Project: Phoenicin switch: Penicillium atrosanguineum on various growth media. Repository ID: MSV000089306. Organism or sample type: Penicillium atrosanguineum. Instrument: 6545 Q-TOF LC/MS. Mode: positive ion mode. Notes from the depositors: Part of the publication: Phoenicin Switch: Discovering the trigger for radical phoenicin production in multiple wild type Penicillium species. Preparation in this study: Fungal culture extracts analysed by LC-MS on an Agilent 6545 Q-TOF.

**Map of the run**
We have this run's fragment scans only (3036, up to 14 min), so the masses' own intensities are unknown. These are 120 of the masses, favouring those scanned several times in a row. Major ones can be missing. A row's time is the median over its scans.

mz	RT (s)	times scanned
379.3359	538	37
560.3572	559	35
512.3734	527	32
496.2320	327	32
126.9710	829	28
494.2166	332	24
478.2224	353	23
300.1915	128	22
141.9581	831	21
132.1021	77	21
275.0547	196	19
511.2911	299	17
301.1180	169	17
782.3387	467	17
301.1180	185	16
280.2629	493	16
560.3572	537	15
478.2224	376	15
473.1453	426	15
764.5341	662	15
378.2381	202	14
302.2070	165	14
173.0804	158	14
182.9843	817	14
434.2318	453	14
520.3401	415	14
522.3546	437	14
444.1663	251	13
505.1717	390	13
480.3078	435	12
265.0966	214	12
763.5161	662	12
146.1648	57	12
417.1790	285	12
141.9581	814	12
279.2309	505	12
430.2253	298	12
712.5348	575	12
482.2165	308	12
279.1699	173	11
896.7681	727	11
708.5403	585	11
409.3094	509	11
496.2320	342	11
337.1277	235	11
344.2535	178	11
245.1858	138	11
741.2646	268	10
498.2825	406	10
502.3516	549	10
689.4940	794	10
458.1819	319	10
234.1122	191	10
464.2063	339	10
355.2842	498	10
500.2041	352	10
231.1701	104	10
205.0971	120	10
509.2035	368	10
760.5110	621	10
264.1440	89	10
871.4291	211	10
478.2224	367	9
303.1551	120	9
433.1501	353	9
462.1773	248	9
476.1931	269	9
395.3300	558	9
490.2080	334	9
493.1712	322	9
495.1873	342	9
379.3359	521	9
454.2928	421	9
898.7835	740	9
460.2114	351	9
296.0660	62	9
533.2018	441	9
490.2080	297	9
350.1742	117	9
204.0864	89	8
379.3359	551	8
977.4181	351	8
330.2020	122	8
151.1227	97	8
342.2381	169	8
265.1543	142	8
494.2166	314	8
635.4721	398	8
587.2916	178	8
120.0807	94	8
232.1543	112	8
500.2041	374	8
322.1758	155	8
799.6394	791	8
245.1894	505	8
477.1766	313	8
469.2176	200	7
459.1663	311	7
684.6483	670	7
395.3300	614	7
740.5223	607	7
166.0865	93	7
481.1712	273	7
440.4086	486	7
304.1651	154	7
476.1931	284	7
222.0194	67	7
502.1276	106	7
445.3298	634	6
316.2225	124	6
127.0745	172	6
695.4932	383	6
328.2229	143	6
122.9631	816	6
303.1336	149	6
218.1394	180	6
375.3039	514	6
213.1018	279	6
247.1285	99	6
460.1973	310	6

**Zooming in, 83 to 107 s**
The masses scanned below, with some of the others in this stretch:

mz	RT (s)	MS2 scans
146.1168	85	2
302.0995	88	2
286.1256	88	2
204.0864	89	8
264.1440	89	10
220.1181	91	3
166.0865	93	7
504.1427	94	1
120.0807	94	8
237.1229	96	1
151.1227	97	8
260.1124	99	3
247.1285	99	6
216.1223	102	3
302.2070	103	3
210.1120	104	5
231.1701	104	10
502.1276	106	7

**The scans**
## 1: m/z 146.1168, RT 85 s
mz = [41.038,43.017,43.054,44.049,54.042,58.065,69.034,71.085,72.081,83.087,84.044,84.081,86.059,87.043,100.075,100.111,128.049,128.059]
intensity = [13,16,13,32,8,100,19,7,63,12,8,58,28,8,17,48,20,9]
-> Tentative composition C7H16NO2+. Estimated probability 0.80.
Peaks:
43.017 C2H3O+
43.054 C3H7+
44.049 C2H6N+
58.065 C3H8N+
69.034 C4H5O+
71.085 C5H11+
72.081 C4H10N+
84.044 C4H6NO+
84.081 C5H10N+
86.059 C4H8NO+
100.075 C5H10NO+
100.111 C6H14N+

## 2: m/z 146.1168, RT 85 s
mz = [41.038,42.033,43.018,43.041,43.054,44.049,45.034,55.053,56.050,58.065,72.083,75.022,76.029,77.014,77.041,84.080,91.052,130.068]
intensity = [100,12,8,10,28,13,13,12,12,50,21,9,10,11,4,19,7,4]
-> The ion is C7H16NO2+. Estimated probability 0.91.
Peaks:
41.038 C3H5+
42.033 C2H4N+
43.018 C2H3O+
43.054 C3H7+
44.049 C2H6N+
45.034 C2H5O+
56.050 C3H6N+
58.065 C3H8N+
84.080 C5H10N+

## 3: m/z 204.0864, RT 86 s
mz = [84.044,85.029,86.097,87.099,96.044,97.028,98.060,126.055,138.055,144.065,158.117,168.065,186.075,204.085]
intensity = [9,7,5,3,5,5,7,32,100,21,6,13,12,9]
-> The ion is C8H14NO5+. Estimated probability 1.00. Likely class: Organooxygen compounds.
Peaks:
84.044 C4H6NO+
85.029 C4H5O2+
86.097 C5H12N+
96.044 C5H6NO+
97.028 C5H5O2+
98.060 C5H8NO+
126.055 C6H8NO2+
138.055 C7H8NO2+
144.065 C6H10NO3+
168.065 C8H10NO3+
186.075 C8H12NO4+
204.085 C8H14NO5+ (precursor)

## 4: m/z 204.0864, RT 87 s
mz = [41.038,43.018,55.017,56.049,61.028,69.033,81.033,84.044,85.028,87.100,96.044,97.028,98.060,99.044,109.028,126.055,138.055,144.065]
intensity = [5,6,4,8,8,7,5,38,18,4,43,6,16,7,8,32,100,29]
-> The ion is C8H14NO5+. Estimated probability 1.00. Likely class: Organooxygen compounds.
Peaks:
41.038 C3H5+
43.018 C2H3O+
55.017 C3H3O+
56.049 C3H6N+
61.028 C2H5O2+
69.033 C4H5O+
81.033 C5H5O+
84.044 C4H6NO+
85.028 C4H5O2+
96.044 C5H6NO+
97.028 C5H5O2+
98.060 C5H8NO+
99.044 C5H7O2+
109.028 C6H5O2+
126.055 C6H8NO2+
138.055 C7H8NO2+
144.065 C6H10NO3+

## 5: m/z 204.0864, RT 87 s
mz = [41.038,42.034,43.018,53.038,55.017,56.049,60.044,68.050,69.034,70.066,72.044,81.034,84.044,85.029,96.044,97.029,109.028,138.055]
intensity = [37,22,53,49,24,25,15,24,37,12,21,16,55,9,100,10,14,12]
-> The ion is C8H14NO5+. Estimated probability 1.00.
Peaks:
41.038 C3H5+
42.034 C2H4N+
43.018 C2H3O+
53.038 C4H5+
55.017 C3H3O+
56.049 C3H6N+
60.044 C2H6NO+
68.050 C4H6N+
69.034 C4H5O+
70.066 C4H8N+
72.044 C3H6NO+
81.034 C5H5O+
84.044 C4H6NO+
85.029 C4H5O2+
96.044 C5H6NO+
97.029 C5H5O2+
109.028 C6H5O2+
138.055 C7H8NO2+

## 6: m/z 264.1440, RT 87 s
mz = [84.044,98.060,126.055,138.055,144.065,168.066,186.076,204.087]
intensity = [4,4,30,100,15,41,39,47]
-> Likely formula C11H21NO6 ([M+H]+, ion C11H22NO6+). Estimated probability 0.99. Likely class: Organooxygen compounds.
Peaks:
84.044 C4H6NO+
126.055 C6H8NO2+
138.055 C7H8NO2+
144.065 C6H10NO3+
168.066 C8H10NO3+
186.076 C8H12NO4+
204.087 C8H14NO5+
Candidates for C11H21NO6 [M+H]+, with the chance of each:
CC(=O)NC1C(OC(C)C)OC(CO)C(O)C1O (0.35)
CCCOC1OC(CO)C(O)C(O)C1NC(C)=O (0.15)
CCCOC1C(O)C(CO)OC(O)C1NC(C)=O (0.04)
other (0.46)

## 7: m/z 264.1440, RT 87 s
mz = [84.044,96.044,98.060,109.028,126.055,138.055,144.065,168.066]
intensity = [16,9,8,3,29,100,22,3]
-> The ion is C11H22NO6+. Estimated probability 1.00. Likely class: Organooxygen compounds.
Peaks:
84.044 C4H6NO+
96.044 C5H6NO+
98.060 C5H8NO+
126.055 C6H8NO2+
138.055 C7H8NO2+
144.065 C6H10NO3+

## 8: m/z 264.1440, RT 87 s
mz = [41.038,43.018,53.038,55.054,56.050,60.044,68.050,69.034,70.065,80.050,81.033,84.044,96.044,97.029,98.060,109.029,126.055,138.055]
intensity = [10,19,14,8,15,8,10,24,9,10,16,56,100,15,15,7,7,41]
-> Likely formula C11H21NO6 ([M+H]+, ion C11H22NO6+). Estimated probability 0.99. Likely class: Organooxygen compounds.
Peaks:
41.038 C3H5+
43.018 C2H3O+
53.038 C4H5+
55.054 C4H7+
56.050 C3H6N+
60.044 C2H6NO+
68.050 C4H6N+
69.034 C4H5O+
70.065 C4H8N+
80.050 C5H6N+
81.033 C5H5O+
84.044 C4H6NO+
96.044 C5H6NO+
97.029 C5H5O2+
98.060 C5H8NO+
109.029 C6H5O2+
126.055 C6H8NO2+
138.055 C7H8NO2+
Candidates for C11H21NO6 [M+H]+, with the chance of each:
CC(=O)NC1C(OC(C)C)OC(CO)C(O)C1O (0.11)
CCCOC1OC(CO)C(O)C(O)C1NC(C)=O (0.07)
CC(=O)NC1C(O)OC(CO)C(O)C1OC(C)C (0.04)
other (0.78)

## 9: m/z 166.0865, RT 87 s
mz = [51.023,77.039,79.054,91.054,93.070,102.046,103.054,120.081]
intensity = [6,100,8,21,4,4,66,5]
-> Phenylalanine, C9H11NO2, [M+H]+, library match (level 2). SMILES NC(Cc1ccccc1)C(=O)O. (Organic acids and derivatives > Carboxylic acids and derivatives).
Peaks:
51.023 C4H3+
77.039 C6H5+ phenyl
79.054 C6H7+ from *c1ccccc1
91.054 C7H7+ benzyl/tropylium
93.070 C7H9+ from *Cc1ccccc1
103.054 C8H7+
120.081 C8H10N+ phenylalanine immonium

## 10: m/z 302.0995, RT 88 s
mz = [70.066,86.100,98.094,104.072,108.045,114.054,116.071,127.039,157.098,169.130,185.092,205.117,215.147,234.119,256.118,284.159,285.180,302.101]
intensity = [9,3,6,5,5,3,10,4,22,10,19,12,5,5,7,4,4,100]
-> Comes out with scan 6, and together they fit one molecule, C11H21NO6, as [M+H]+ there and [M+K]+ here. So this ion is probably C11H21KNO6+.

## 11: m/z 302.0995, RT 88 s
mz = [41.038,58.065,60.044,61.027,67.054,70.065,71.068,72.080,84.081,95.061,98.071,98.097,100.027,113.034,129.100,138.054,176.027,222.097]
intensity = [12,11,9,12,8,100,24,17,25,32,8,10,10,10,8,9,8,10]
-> Elutes with scan 6, and together they fit one molecule, C11H21NO6, as [M+H]+ there and [M+K]+ here. That would make the ion C11H21KNO6+.
Peaks:
58.065 C3H8N+
60.044 C2H6NO+
67.054 C5H7+
70.065 C4H8N+
72.080 C4H10N+
84.081 C5H10N+
98.097 C6H12N+
138.054 C7H8NO2+
222.097 C8H16NO6+

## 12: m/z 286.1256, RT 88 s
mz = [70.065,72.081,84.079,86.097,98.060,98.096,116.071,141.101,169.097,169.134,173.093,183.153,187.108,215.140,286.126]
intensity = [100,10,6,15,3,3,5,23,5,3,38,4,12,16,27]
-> Appears at about the same time as scan 6, and together they fit one molecule, C11H21NO6, as [M+H]+ there and [M+Na]+ here. The ion is then C11H21NNaO6+.
Peaks:
70.065 C4H8N+
72.081 C4H10N+
86.097 C5H12N+
116.071 C5H10NO2+
286.126 C11H21NNaO6+ (precursor)

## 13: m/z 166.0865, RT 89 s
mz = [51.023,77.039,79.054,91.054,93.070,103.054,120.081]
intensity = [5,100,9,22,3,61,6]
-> Phenylalanine, C9H11NO2, [M+H]+, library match (level 2). SMILES NC(Cc1ccccc1)C(=O)O.
Peaks:
51.023 C4H3+
77.039 C6H5+ phenyl
79.054 C6H7+ from *c1ccccc1
91.054 C7H7+ benzyl/tropylium
93.070 C7H9+ from *Cc1ccccc1
103.054 C8H7+
120.081 C8H10N+ phenylalanine immonium

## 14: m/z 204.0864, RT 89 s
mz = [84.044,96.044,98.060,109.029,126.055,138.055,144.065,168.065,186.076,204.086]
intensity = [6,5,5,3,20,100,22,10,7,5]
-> The ion is C8H14NO5+. Estimated probability 1.00. Likely class: Organooxygen compounds.
Peaks:
84.044 C4H6NO+
96.044 C5H6NO+
98.060 C5H8NO+
126.055 C6H8NO2+
138.055 C7H8NO2+
144.065 C6H10NO3+
168.065 C8H10NO3+
186.076 C8H12NO4+
204.086 C8H14NO5+ (precursor)

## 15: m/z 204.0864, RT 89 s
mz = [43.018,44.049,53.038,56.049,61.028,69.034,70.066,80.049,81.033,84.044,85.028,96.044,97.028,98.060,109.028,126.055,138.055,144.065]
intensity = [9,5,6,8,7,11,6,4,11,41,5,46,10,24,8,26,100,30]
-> The ion is C8H14NO5+. Estimated probability 1.00. Likely class: Organooxygen compounds.
Peaks:
43.018 C2H3O+
44.049 C2H6N+
53.038 C4H5+
56.049 C3H6N+
61.028 C2H5O2+
69.034 C4H5O+
70.066 C4H8N+
80.049 C5H6N+
81.033 C5H5O+
84.044 C4H6NO+
85.028 C4H5O2+
96.044 C5H6NO+
97.028 C5H5O2+
98.060 C5H8NO+
109.028 C6H5O2+
126.055 C6H8NO2+
138.055 C7H8NO2+
144.065 C6H10NO3+

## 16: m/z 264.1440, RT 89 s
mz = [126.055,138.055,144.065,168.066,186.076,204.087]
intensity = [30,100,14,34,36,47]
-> Likely formula C11H21NO6 ([M+H]+, ion C11H22NO6+). Estimated probability 0.99. Likely class: Organooxygen compounds.
Peaks:
126.055 C6H8NO2+
138.055 C7H8NO2+
144.065 C6H10NO3+
168.066 C8H10NO3+
186.076 C8H12NO4+
204.087 C8H14NO5+
Candidates for C11H21NO6 [M+H]+, with the chance of each:
CC(=O)NC1C(OC(C)C)OC(CO)C(O)C1O (0.35)
CCCOC1OC(CO)C(O)C(O)C1NC(C)=O (0.15)
CCCOC1C(O)C(CO)OC(O)C1NC(C)=O (0.04)
other (0.46)

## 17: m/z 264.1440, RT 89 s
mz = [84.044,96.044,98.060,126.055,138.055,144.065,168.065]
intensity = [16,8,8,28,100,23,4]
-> The ion is C11H22NO6+. Estimated probability 1.00.
Peaks:
84.044 C4H6NO+
96.044 C5H6NO+
98.060 C5H8NO+
126.055 C6H8NO2+
138.055 C7H8NO2+
144.065 C6H10NO3+

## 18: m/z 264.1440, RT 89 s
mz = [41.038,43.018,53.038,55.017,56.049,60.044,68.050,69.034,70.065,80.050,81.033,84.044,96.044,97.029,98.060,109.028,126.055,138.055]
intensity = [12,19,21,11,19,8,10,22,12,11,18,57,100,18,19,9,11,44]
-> Likely formula C11H21NO6 ([M+H]+, ion C11H22NO6+). Estimated probability 0.99. Likely class: Organooxygen compounds.
Peaks:
41.038 C3H5+
43.018 C2H3O+
53.038 C4H5+
55.017 C3H3O+
56.049 C3H6N+
60.044 C2H6NO+
68.050 C4H6N+
69.034 C4H5O+
70.065 C4H8N+
80.050 C5H6N+
81.033 C5H5O+
84.044 C4H6NO+
96.044 C5H6NO+
97.029 C5H5O2+
98.060 C5H8NO+
109.028 C6H5O2+
126.055 C6H8NO2+
138.055 C7H8NO2+
Candidates for C11H21NO6 [M+H]+, with the chance of each:
CC(=O)NC1C(OC(C)C)OC(CO)C(O)C1O (0.11)
CCCOC1OC(CO)C(O)C(O)C1NC(C)=O (0.07)
CC(=O)NC1C(O)OC(CO)C(O)C1OC(C)C (0.04)
other (0.78)

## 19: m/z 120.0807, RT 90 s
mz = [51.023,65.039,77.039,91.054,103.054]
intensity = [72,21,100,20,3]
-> The ion is C8H10N+. Estimated probability 1.00. Likely class: Benzene and substituted derivatives.
Peaks:
51.023 C4H3+
65.039 C5H5+
77.039 C6H5+
91.054 C7H7+

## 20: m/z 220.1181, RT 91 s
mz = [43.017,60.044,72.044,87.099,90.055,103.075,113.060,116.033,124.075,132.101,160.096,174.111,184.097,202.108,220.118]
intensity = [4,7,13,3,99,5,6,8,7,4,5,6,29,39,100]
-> [M+H]+ of pantothenic acid (C9H17NO5); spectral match. C(CNC(=O)C(O)C(C)(C)CO)C(=O)O. Compound class: Organic oxygen compounds > Organooxygen compounds.
Peaks:
72.044 C3H6NO+
90.055 C3H8NO2+
103.075 C5H11O2+ from *C(O)C(C)(C)CO
113.060 C6H9O2+
116.033 C4H6NO3+ from *C(=O)NCCC(=O)O
124.075 C7H10NO+
160.096 C7H14NO3+ from *CNC(=O)C(O)C(C)(C)CO
184.097 C9H14NO3+
220.118 C9H18NO5+ (precursor)

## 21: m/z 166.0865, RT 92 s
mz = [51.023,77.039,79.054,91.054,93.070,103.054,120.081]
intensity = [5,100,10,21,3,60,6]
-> Phenylalanine, C9H11NO2, [M+H]+, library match (level 2). SMILES NC(Cc1ccccc1)C(=O)O. Class: Organic acids and derivatives > Carboxylic acids and derivatives.
Peaks:
51.023 C4H3+
77.039 C6H5+ phenyl
79.054 C6H7+ from *c1ccccc1
91.054 C7H7+ benzyl/tropylium
93.070 C7H9+ from *Cc1ccccc1
103.054 C8H7+
120.081 C8H10N+ phenylalanine immonium

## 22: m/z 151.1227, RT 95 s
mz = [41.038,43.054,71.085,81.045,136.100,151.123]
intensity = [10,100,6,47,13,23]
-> The ion is C9H15N2+. Estimated probability 0.96.
Peaks:
41.038 C3H5+
43.054 C3H7+
71.085 C5H11+
81.045 C4H5N2+
136.100 C8H12N2+•
151.123 C9H15N2+ (precursor)
Candidates for C9H15N2 [M]+, with the chance of each:
1-pentylpyridazin-1-ium, CCCCC[n+]1ccccn1 (0.18)
1-pentylpyrazin-1-ium, CCCCC[n+]1ccncc1 (0.17)
1-(3-methylbutyl)pyrazin-1-ium, CC(C)CC[n+]1ccncc1 (0.09)
1-pentylpyrimidin-1-ium, CCCCC[n+]1cccnc1 (0.05)
other (0.51)

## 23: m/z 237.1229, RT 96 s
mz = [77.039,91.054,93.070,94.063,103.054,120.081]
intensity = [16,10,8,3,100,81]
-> Likely formula C12H16N2O3 ([M+H]+, ion C12H17N2O3+). Estimated probability 0.93. Likely class: Carboxylic acids and derivatives.
Peaks:
77.039 C6H5+
91.054 C7H7+
93.070 C7H9+
103.054 C8H7+
120.081 C8H10N+

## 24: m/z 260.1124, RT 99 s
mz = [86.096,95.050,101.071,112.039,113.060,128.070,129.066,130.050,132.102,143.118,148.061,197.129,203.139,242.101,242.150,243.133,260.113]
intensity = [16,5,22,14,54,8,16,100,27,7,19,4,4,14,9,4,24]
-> Likely formula C11H17NO6 ([M+H]+, ion C11H18NO6+). Estimated probability 0.77.
Peaks:
86.096 C5H12N+
112.039 C5H6NO2+
113.060 C6H9O2+
128.070 C6H10NO2+
130.050 C5H8NO3+
132.102 C6H14NO2+
148.061 C5H10NO4+
242.101 C11H16NO5+
260.113 C11H18NO6+ (precursor)

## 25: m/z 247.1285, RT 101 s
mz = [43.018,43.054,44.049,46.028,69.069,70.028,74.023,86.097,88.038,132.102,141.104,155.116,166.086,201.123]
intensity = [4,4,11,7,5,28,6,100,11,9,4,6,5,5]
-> Likely formula C10H18N2O5 ([M+H]+, ion C10H19N2O5+). Estimated probability 0.94.
Peaks:
44.049 C2H6N+
46.028 CH4NO+
69.069 C5H9+
70.028 C3H4NO+
74.023 C2H4NO2+
86.097 C5H12N+
88.038 C3H6NO2+
132.102 C6H14NO2+
166.086 C9H12NO2+
201.123 C9H17N2O3+
Candidates for C10H18N2O5 [M+H]+, with the chance of each:
beta-Aspartylleucine, CC(C)CC(NC(=O)CC(N)C(=O)O)C(=O)O (0.43)
Asp-Ile, CCC(C)C(NC(=O)C(N)CC(=O)O)C(=O)O (0.03)
other (0.54)

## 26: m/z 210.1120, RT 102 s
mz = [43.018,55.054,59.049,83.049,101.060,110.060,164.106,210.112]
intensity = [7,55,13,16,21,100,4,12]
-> The ion is C11H16NO3+. Estimated probability 0.99.
Peaks:
43.018 C2H3O+
55.054 C4H7+
59.049 C3H7O+
83.049 C5H7O+
101.060 C5H9O2+
110.060 C6H8NO+
164.106 C10H14NO+
210.112 C11H16NO3+ (precursor)
Candidates for C11H15NO3 [M+H]+, with the chance of each:
5-(4-methyl-2-oxo-1-pyridinyl)pentanoic acid, Cc1ccn(CCCCC(=O)O)c(=O)c1 (0.06)
5-(3-methyl-2-oxo-1-pyridinyl)pentanoic acid, Cc1cccn(CCCCC(=O)O)c1=O (0.04)
other (0.90)

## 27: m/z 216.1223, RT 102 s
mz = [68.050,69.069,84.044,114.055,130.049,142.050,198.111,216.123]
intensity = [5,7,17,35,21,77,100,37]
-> Likely formula C10H17NO4 ([M+H]+, ion C10H18NO4+). Estimated probability 0.99.
Peaks:
68.050 C4H6N+
69.069 C5H9+
84.044 C4H6NO+
114.055 C5H8NO2+
130.049 C5H8NO3+
142.050 C6H8NO3+
198.111 C10H16NO3+
216.123 C10H18NO4+ (precursor)
Candidates for C10H17NO4 [M+H]+, with the chance of each:
CC(C)(O)CCN1C(=O)CCC1C(=O)O (0.24)
1-(5-hydroxypentyl)-5-oxopyrrolidine-2-carboxylic acid, O=C(O)C1CCC(=O)N1CCCCCO (0.06)
other (0.70)

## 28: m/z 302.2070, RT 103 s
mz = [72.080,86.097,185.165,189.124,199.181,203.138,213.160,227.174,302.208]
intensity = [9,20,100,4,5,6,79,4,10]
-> Likely formula C14H27N3O4 ([M+H]+, ion C14H28N3O4+). Estimated probability 0.96.
Peaks:
72.080 C4H10N+
86.097 C5H12N+
185.165 C10H21N2O+
199.181 C11H23N2O+
203.138 C9H19N2O3+
213.160 C11H21N2O2+
302.208 C14H28N3O4+ (precursor)

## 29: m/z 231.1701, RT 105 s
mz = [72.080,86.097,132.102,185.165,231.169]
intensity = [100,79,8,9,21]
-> ValylIsoleucine, C11H22N2O3, [M+H]+, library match (level 2). SMILES CCC(C)C(NC(=O)C(N)C(C)C)C(=O)O Stereochemistry is not determined. Class: Organic acids and derivatives / Carboxylic acids and derivatives.
Peaks:
72.080 C4H10N+
86.097 C5H12N+
132.102 C6H14NO2+
185.165 C10H21N2O+
231.169 C11H23N2O3+ (precursor)

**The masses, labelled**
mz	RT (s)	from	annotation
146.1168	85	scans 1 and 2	tentatively C7H16NO2+
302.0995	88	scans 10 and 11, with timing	probably [M+K]+ of the molecule that gives 264.1440 (C11H21NO6)
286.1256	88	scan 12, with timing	probably [M+Na]+ of the molecule that gives 264.1440 (C11H21NO6)
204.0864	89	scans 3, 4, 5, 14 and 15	C8H14NO5+
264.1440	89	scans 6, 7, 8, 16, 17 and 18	probably C11H21NO6 [M+H]+
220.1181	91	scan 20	putatively pantothenic acid, C9H17NO5 [M+H]+
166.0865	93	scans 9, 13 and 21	putatively Phenylalanine, C9H11NO2 [M+H]+
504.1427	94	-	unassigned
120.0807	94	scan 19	C8H10N+
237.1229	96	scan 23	probably C12H16N2O3 [M+H]+
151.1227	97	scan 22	C9H15N2+
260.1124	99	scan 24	probably C11H17NO6 [M+H]+
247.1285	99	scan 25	probably C10H18N2O5 [M+H]+
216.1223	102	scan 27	probably C10H17NO4 [M+H]+
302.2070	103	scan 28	probably C14H27N3O4 [M+H]+
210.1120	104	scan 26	C11H16NO3+
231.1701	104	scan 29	putatively ValylIsoleucine or an isomer, C11H22N2O3 [M+H]+
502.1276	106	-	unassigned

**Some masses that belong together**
- At 89 s, 3 masses probably come from one molecule, C11H21NO6: 264.1440 [M+H]+, 286.1256 [M+Na]+ and 302.0995 [M+K]+.